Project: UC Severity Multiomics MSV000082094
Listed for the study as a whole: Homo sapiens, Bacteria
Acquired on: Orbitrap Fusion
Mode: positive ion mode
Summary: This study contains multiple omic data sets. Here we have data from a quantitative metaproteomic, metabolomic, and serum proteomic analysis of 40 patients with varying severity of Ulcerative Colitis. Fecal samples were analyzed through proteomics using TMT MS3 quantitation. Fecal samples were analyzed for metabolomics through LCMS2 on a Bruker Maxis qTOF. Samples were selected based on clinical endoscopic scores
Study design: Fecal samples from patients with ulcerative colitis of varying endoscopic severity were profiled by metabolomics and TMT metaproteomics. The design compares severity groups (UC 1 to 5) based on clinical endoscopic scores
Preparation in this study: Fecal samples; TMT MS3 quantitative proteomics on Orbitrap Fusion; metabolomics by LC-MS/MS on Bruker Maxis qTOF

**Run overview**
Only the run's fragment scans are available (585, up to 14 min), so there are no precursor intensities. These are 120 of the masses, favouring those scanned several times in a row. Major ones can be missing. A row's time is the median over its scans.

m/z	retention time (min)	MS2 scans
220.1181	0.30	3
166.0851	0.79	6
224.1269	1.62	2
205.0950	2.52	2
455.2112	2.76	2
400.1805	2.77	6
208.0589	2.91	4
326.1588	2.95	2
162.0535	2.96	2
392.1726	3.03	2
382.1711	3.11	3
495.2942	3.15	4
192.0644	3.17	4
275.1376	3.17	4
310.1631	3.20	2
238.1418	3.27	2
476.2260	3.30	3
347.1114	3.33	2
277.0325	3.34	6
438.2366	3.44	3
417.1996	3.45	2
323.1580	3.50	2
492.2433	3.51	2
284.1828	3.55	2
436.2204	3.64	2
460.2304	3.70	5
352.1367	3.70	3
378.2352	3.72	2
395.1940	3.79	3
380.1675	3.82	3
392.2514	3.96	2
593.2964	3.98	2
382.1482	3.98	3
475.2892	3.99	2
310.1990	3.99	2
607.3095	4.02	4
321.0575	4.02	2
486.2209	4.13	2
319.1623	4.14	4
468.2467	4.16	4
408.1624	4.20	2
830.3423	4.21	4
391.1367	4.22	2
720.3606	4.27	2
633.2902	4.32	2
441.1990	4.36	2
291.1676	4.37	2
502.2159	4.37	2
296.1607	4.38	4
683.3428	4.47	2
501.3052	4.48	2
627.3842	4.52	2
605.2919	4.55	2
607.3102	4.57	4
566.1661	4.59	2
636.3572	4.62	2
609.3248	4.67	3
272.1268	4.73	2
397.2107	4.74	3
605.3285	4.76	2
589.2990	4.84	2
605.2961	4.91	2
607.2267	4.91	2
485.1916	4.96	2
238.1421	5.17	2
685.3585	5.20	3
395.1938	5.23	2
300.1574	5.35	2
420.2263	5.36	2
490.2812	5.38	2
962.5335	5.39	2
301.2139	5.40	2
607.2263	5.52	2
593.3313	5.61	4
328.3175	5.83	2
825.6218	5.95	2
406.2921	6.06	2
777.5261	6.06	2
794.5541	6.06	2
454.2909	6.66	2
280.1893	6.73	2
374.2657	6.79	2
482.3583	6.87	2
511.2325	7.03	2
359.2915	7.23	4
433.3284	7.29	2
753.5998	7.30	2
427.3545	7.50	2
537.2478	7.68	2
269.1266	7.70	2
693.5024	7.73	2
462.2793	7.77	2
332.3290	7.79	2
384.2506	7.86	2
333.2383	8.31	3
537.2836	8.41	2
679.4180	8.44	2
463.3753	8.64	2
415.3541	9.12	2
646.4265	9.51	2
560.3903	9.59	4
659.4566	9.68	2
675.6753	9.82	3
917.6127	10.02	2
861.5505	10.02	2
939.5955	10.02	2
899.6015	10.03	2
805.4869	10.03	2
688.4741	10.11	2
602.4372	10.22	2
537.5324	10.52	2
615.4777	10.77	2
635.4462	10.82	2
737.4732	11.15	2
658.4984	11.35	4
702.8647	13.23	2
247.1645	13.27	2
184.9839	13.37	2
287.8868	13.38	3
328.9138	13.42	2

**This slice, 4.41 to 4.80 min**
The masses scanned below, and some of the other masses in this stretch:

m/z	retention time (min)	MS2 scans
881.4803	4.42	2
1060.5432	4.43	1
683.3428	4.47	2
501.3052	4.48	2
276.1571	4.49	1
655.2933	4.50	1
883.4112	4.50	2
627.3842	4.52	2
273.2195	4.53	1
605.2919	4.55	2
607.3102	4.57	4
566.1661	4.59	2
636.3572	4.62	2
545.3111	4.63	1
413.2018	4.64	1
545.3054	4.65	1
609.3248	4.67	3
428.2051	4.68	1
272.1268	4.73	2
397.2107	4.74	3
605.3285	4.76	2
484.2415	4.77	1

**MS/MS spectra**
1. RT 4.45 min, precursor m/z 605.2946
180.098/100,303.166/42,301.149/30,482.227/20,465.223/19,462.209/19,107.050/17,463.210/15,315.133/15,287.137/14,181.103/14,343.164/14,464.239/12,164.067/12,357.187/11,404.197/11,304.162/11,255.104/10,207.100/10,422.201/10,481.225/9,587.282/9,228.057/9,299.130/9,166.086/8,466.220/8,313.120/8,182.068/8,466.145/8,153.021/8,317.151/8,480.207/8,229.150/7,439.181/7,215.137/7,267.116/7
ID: Best ion formula, uncertain: C33H41N4O7+. Likely class: Tetrapyrroles and derivatives.
Peaks: 166.086 = C9H12NO2+ | 180.098 = C5H14N3O4+ | 207.100 = C12H15O3+ | 215.137 = C10H19N2O3+ | 287.137 = C16H19N2O3+ | 301.149 = C12H21N4O5+ | 304.162 = C16H22N3O3+ | 313.120 = C22H17O2+ | 315.133 = C17H19N2O4+ | 317.151 = C22H21O2+ | 343.164 = C19H23N2O4+ | 404.197 = C24H26N3O3+ | 462.209 = C22H30N4O7+• | 463.210 = C28H31O6+ | 465.223 = C28H33O6+ | 466.220 = C27H32NO6+ | 587.282 = C33H39N4O6+ loss of H2O

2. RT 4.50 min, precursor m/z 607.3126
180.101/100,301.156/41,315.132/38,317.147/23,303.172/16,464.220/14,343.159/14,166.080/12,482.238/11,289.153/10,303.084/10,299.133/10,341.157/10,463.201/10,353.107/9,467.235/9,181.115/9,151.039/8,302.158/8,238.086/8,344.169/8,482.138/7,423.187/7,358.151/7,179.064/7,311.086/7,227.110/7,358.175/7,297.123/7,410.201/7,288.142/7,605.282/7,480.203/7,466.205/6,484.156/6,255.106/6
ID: Likely formula C33H42N4O7 ([M+H]+, ion C33H43N4O7+). Likely class: Tetrapyrroles and derivatives. This scan alone may not settle the call.
Peaks: 166.080 = C4H12N3O4+ | 179.064 = C5H11N2O5+ | 180.101 = C10H14NO2+ | 227.110 = C8H19O7+ | 238.086 = C15H12NO2+ | 255.106 = C10H15N4O4+ | 288.142 = C13H22NO6+ | 289.153 = C16H21N2O3+ | 297.123 = C17H17N2O3+ | 299.133 = C12H19N4O5+ | 301.156 = C22H21O+ | 303.172 = C22H23O+ | 315.132 = C17H19N2O4+ | 317.147 = C17H21N2O4+ | 343.159 = C14H23N4O6+ | 344.169 = C16H26NO7+ | 353.107 = C14H17N4O7+ | 358.175 = C19H24N3O4+ | 463.201 = C30H27N2O3+ | 464.220 = C31H30NO3+

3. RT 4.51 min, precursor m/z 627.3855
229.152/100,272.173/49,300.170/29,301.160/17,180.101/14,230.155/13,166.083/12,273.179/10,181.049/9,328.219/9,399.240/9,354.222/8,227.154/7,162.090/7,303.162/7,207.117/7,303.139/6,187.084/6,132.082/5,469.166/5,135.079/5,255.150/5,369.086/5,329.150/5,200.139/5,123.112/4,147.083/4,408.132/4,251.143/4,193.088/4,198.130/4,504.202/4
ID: Likely formula C33H50N6O6 ([M+H]+, ion C33H51N6O6+). This scan alone may not settle the call.
Peaks: 135.079 = C9H11O+ | 162.090 = C10H12NO+ | 180.101 = C10H14NO2+ | 200.139 = C9H18N3O2+ | 207.117 = C16H15+ | 227.154 = C15H19N2+ | 272.173 = C16H22N3O+ | 300.170 = C17H22N3O2+ | 301.160 = C11H21N6O4+ | 303.139 = C10H19N6O5+

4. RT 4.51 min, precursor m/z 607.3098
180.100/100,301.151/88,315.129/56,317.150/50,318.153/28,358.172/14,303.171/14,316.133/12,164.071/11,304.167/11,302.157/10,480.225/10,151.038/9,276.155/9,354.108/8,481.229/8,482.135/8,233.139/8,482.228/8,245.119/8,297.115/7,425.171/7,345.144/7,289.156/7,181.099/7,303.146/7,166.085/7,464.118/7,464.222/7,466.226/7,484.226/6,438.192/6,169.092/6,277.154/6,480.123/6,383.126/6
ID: Likely formula C33H42N4O7 ([M+H]+, ion C33H43N4O7+). Likely class: Tetrapyrroles and derivatives. This scan alone may not settle the call.
Peaks: 151.038 = C8H7O3+ | 164.071 = C9H10NO2+ | 166.085 = C9H12NO2+ | 277.154 = C15H21N2O3+ | 301.151 = C17H21N2O3+ | 315.129 = C12H19N4O6+ | 318.153 = C14H24NO7+ | 354.108 = C18H16N3O5+ | 358.172 = C16H26N2O7+• | 425.171 = C23H25N2O6+ | 464.222 = C31H30NO3+ | 480.225 = C30H30N3O3+ | 481.229 = C27H33N2O6+

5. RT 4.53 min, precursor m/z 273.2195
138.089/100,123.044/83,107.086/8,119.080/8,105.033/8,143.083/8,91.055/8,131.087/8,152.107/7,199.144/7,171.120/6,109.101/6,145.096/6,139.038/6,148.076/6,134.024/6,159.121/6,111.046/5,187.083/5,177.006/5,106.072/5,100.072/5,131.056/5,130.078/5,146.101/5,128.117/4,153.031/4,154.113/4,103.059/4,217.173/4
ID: By mass alone: 109.101 C8H13+.

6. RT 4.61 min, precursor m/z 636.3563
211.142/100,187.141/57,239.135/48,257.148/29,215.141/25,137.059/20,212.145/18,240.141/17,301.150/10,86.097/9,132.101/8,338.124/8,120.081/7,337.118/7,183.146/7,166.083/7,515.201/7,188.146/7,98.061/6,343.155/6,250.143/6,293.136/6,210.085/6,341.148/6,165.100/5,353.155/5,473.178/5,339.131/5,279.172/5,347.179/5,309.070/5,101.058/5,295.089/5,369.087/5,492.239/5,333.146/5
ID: By mass alone: 120.081 C8H10N+, 98.061 C5H8NO+, 86.097 C5H12N+.

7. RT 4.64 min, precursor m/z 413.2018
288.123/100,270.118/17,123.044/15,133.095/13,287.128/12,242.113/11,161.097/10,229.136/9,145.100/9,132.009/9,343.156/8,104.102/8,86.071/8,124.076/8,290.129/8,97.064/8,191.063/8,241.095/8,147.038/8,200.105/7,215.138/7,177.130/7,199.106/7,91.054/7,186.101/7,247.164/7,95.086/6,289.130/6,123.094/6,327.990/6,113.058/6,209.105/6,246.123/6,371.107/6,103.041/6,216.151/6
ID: By mass alone: 145.100 C11H13+, 124.076 C7H10NO+, 95.086 C7H11+, 91.054 C7H7+.

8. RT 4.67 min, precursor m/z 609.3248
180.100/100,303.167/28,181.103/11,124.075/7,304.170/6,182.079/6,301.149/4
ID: Best ion formula, uncertain: C33H45N4O7+. Likely class: Tetrapyrroles and derivatives.
Peaks: 124.075 = C7H10NO+ | 180.100 = C10H14NO2+ | 182.079 = C9H12NO3+ | 301.149 = C12H21N4O5+ | 303.167 = C17H23N2O3+

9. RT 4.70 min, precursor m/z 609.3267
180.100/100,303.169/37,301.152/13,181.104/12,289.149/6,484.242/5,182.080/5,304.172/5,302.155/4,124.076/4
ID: Likely formula C33H44N4O7 ([M+H]+, ion C33H45N4O7+). Likely class: Tetrapyrroles and derivatives.
Peaks: 124.076 = C7H10NO+ | 180.100 = C10H14NO2+ | 182.080 = C9H12NO3+ | 289.149 = C11H21N4O5+ | 301.152 = C17H21N2O3+ | 303.169 = C17H23N2O3+ | 484.242 = C26H34N3O6+

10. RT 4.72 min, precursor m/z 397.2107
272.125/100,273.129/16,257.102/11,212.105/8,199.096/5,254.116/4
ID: Ion formula C23H29N2O4+; adduct and structure open.
Peaks: 199.096 = C10H15O4+ | 212.105 = C14H14NO+ | 254.116 = C16H16NO2+ | 257.102 = C15H15NO3+• | 272.125 = C16H18NO3+

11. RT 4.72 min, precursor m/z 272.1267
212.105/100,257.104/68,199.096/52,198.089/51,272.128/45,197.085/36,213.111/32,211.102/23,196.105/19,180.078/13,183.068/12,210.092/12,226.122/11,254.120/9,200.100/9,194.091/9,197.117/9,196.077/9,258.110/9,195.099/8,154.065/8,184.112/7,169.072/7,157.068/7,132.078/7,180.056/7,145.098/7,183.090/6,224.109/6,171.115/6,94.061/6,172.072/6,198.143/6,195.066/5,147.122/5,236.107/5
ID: Best ion formula, uncertain: C16H18NO3+. This spectrum alone may not be enough to confirm it.
Peaks: 154.065 = C11H8N+ | 171.115 = C13H15+ | 183.068 = C12H9NO+• | 184.112 = C13H14N+ loss of C3H4O3 | 195.099 = C11H15O3+ loss of C5H3N | 198.089 = C13H12NO+ loss of C3H6O2 | 212.105 = C14H14NO+ loss of C2H4O2 | 226.122 = C15H16NO+ loss of CH2O2 | 236.107 = C16H14NO+ loss of 2 H2O | 257.104 = C15H15NO3+• | 272.128 = C16H18NO3+ precursor

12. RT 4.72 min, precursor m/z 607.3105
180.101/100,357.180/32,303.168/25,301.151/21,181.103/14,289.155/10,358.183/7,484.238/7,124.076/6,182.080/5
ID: Likely formula C33H42N4O7 ([M+H]+, ion C33H43N4O7+). Likely class: Tetrapyrroles and derivatives. This scan alone may not settle the call.
Peaks: 124.076 = C7H10NO+ | 180.101 = C10H14NO2+ | 182.080 = C9H12NO3+ | 303.168 = C17H23N2O3+ | 357.180 = C20H25N2O4+

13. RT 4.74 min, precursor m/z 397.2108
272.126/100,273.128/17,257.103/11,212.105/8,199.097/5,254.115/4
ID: Ion formula C23H29N2O4+; adduct and structure open.
Peaks: 212.105 = C14H14NO+ | 254.115 = C16H16NO2+ | 257.103 = C15H15NO3+• | 272.126 = C16H18NO3+

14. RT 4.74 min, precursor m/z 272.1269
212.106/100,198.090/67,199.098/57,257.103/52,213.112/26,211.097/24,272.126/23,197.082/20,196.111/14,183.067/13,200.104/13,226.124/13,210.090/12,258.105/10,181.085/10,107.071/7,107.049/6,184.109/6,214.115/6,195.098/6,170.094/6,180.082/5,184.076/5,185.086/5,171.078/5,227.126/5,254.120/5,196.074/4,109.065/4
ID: Ion formula C16H18NO3+; adduct and structure open.
Peaks: 107.049 = C7H7O+ | 109.065 = C7H9O+ | 170.094 = C12H12N+ | 181.085 = C10H13O3+ loss of C6H5N | 183.067 = C12H9NO+• | 184.076 = C12H10NO+ loss of C4H8O2 | 196.074 = C13H10NO+ loss of C3H8O2 | 196.111 = C14H14N+ loss of C2H4O3 | 197.082 = C13H11NO+• | 198.090 = C13H12NO+ loss of C3H6O2 | 199.098 = C13H13NO+• | 210.090 = C14H12NO+ loss of C2H6O2 | 211.097 = C14H13NO+• | 212.106 = C14H14NO+ loss of C2H4O2 | 257.103 = C15H15NO3+• | 272.126 = C16H18NO3+ precursor

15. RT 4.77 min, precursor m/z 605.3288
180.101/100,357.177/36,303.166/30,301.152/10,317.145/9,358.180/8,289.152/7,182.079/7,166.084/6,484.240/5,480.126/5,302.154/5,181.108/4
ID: Likely formula C34H44N4O6 ([M+H]+, ion C34H45N4O6+). Likely class: Tetrapyrroles and derivatives. This scan alone may not settle the call.
Peaks: 180.101 = C10H14NO2+ | 181.108 = C8H13N4O+ | 182.079 = C9H12NO3+ | 289.152 = C16H21N2O3+ | 301.152 = C17H21N2O3+ | 317.145 = C12H21N4O6+ | 484.240 = C26H34N3O6+
Candidates for C34H44N4O6 [M+H]+, with the chance of each: C=CC1=C(C)C(Cc2[nH]c(CC3N=C(CC4NC(=O)C(C)C4=CC)C(C)=C3CCC(=O)O)c(CCC(=O)OC)c2C)NC1=O: 0.10 | something else: 0.90

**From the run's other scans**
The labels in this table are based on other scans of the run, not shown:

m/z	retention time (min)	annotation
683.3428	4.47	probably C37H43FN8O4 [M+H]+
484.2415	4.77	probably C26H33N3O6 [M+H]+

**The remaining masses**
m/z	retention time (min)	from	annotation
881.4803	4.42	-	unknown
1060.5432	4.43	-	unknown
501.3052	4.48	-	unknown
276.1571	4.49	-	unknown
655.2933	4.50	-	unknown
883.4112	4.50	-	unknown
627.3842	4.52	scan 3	probably C33H50N6O6 [M+H]+
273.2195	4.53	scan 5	unknown
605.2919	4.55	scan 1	tentatively C33H41N4O7+
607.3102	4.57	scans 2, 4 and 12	probably C33H42N4O7 [M+H]+
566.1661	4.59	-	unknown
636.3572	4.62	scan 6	unknown
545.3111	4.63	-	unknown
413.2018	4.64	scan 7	unknown
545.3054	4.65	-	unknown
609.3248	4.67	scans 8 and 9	probably C33H44N4O7 [M+H]+
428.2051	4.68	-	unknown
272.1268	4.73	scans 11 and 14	tentatively C16H18NO3+
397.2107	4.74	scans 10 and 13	C23H29N2O4+
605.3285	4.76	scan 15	probably C34H44N4O6 [M+H]+